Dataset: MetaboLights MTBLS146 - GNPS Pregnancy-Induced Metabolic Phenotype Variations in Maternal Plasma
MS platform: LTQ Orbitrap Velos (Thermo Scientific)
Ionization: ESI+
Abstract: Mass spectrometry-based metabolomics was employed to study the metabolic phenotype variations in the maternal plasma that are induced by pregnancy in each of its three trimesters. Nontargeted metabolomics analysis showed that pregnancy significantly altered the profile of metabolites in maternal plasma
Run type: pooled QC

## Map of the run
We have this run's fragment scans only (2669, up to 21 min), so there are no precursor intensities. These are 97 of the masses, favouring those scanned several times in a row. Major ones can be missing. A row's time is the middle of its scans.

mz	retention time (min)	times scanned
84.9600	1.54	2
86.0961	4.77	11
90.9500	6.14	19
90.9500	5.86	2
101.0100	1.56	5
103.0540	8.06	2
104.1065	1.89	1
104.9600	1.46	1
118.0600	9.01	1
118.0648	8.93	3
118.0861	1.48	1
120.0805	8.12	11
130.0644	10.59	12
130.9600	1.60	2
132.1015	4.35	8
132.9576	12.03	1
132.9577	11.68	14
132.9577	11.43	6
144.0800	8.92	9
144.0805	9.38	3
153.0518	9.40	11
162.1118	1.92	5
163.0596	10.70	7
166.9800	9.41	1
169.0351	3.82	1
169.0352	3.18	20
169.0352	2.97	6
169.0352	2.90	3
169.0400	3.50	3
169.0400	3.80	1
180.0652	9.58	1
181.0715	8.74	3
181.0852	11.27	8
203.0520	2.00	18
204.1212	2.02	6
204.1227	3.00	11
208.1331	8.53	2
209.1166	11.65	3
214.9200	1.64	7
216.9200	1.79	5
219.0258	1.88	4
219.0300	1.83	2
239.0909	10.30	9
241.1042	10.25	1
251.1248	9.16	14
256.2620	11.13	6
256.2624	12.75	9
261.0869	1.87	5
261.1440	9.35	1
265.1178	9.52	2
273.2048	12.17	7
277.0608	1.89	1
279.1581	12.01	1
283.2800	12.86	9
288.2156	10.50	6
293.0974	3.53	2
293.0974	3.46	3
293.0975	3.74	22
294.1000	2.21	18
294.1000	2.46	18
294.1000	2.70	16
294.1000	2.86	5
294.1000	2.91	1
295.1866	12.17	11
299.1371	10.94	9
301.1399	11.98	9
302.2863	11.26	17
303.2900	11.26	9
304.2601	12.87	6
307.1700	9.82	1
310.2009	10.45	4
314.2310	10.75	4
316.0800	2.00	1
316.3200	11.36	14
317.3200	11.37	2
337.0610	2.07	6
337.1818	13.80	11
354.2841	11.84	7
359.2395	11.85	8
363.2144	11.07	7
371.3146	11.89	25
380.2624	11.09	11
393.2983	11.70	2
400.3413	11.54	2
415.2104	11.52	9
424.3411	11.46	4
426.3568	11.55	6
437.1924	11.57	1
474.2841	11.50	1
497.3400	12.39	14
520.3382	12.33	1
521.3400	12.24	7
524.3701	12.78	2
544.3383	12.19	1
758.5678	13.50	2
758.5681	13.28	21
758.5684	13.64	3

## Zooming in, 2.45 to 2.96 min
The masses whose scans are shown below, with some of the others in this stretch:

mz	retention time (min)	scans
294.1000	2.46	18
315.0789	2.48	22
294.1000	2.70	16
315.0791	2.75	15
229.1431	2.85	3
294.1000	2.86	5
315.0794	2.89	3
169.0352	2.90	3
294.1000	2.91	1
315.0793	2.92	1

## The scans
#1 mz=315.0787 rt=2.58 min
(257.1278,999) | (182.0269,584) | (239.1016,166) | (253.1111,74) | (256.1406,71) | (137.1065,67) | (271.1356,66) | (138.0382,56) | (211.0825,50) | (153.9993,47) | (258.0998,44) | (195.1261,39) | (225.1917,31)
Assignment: Ion formula probably C10H16N2NaO8+. This scan alone may not settle the call. Some main peaks are unassigned, so the spectrum may be mixed.

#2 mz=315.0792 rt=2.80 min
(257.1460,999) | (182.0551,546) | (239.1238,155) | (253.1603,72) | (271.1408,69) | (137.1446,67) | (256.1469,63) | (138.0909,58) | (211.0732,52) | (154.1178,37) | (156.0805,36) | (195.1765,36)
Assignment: Ion formula probably C10H16N2NaO8+. This scan alone may not settle the call. Some main peaks are unassigned, so the spectrum may be mixed.

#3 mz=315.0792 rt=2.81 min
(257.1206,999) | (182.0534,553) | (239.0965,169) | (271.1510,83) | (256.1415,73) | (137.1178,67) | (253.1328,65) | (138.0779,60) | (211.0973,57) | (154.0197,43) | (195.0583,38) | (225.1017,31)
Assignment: Ion formula probably C10H16N2NaO8+. This scan alone may not settle the call. Some main peaks are unassigned, so the spectrum may be mixed.

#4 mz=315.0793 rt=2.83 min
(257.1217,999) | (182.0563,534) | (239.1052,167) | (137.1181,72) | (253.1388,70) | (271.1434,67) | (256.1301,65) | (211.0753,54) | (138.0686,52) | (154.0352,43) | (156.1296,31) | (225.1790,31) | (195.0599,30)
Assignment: Ion formula probably C10H16N2NaO8+. This scan alone may not settle the call. Some main peaks are unassigned, so the spectrum may be mixed.

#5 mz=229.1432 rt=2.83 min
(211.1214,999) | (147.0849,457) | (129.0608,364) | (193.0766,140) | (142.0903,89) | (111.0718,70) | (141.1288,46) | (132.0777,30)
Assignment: Ion formula probably C12H21O4+. This scan alone may not settle the call. Some main peaks are unassigned, so the spectrum may be mixed.

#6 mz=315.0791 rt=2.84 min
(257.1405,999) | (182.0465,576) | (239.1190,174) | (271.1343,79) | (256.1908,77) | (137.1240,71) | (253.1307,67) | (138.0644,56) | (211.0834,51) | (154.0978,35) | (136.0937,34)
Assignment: Ion formula C10H16N2NaO8+; adduct and structure open. This scan alone may not settle the call. Some main peaks are unassigned, so the spectrum may be mixed.

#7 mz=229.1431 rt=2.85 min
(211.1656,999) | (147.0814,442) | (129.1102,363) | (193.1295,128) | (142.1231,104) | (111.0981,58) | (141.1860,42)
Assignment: Ion formula probably C12H21O4+. This scan alone may not settle the call. Some main peaks are unassigned, so the spectrum may be mixed.

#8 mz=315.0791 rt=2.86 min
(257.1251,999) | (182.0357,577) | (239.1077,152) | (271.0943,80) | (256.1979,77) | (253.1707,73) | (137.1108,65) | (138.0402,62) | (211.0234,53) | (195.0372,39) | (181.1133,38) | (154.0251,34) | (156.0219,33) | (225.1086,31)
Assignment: Ion formula probably C10H16N2NaO8+. This scan alone may not settle the call. Some main peaks are unassigned, so the spectrum may be mixed.

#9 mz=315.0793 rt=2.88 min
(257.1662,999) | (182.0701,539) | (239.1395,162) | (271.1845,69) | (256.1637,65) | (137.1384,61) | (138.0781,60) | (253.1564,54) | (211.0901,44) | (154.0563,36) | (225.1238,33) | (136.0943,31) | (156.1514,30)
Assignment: Ion formula probably C10H16N2NaO8+. This scan alone may not settle the call. Some main peaks are unassigned, so the spectrum may be mixed.

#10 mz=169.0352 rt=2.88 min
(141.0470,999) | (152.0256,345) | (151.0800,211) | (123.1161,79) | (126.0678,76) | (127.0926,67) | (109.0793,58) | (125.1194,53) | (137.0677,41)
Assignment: Ion formula probably C5H5N4O3+. This scan alone may not settle the call. Some main peaks are unassigned, so the spectrum may be mixed.

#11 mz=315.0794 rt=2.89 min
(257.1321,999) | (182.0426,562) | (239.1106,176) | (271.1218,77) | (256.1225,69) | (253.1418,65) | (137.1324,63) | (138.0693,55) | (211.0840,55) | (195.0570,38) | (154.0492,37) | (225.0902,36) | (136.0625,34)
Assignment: Ion formula probably C10H16N2NaO8+. Some main peaks are unassigned, so the spectrum may be mixed.

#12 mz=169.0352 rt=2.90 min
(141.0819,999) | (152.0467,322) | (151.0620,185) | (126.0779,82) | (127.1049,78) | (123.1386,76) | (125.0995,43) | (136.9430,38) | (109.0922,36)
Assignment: Ion formula probably C5H5N4O3+. This scan alone may not settle the call. Some main peaks are unassigned, so the spectrum may be mixed.

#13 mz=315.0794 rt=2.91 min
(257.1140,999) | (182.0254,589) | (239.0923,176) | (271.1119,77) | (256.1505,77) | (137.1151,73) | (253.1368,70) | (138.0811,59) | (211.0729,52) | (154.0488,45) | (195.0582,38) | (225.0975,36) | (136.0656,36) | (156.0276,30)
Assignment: Ion formula probably C10H16N2NaO8+. This scan alone may not settle the call. Some main peaks are unassigned, so the spectrum may be mixed.

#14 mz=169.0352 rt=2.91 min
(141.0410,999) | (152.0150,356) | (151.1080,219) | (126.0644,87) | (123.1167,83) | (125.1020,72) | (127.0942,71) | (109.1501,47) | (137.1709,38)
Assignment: [M+H]+ of C5H4N4O3, probably Uric acid, O=c1[nH]c(=O)c2[nH]c(O)nc2[nH]1. This scan alone may not settle the call. Confidence 0.75.
Peak formulas, by exact mass: 141.0410 = C4H5N4O2+ (CO lost)
Structure candidates for C5H4N4O3 [M+H]+, most likely first: Uric acid, O=c1[nH]c(=O)c2[nH]c(O)nc2[nH]1: 0.75; none of these: 0.25

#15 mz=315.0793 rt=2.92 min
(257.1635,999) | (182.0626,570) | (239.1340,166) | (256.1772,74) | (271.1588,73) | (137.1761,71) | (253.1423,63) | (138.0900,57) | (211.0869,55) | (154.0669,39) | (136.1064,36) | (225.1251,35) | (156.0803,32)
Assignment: Ion formula probably C10H16N2NaO8+. This scan alone may not settle the call. Some main peaks are unassigned, so the spectrum may be mixed.

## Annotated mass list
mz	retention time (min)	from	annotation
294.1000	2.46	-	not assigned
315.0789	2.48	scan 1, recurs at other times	tentatively C10H16N2NaO8+ (the spectrum may be mixed) (perhaps background, or a peak's tail)
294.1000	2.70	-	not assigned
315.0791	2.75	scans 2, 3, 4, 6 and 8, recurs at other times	tentatively C10H16N2NaO8+ (the spectrum may be mixed) (perhaps background, or a peak's tail)
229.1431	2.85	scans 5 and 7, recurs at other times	tentatively C12H21O4+ (the spectrum may be mixed) (perhaps background, or a peak's tail)
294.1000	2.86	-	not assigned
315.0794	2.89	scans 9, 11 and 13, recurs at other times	tentatively C10H16N2NaO8+ (the spectrum may be mixed) (perhaps background, or a peak's tail)
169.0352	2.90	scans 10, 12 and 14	likely Uric acid, C5H4N4O3 [M+H]+
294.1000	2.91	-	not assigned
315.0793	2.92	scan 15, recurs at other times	tentatively C10H16N2NaO8+ (the spectrum may be mixed) (perhaps background, or a peak's tail)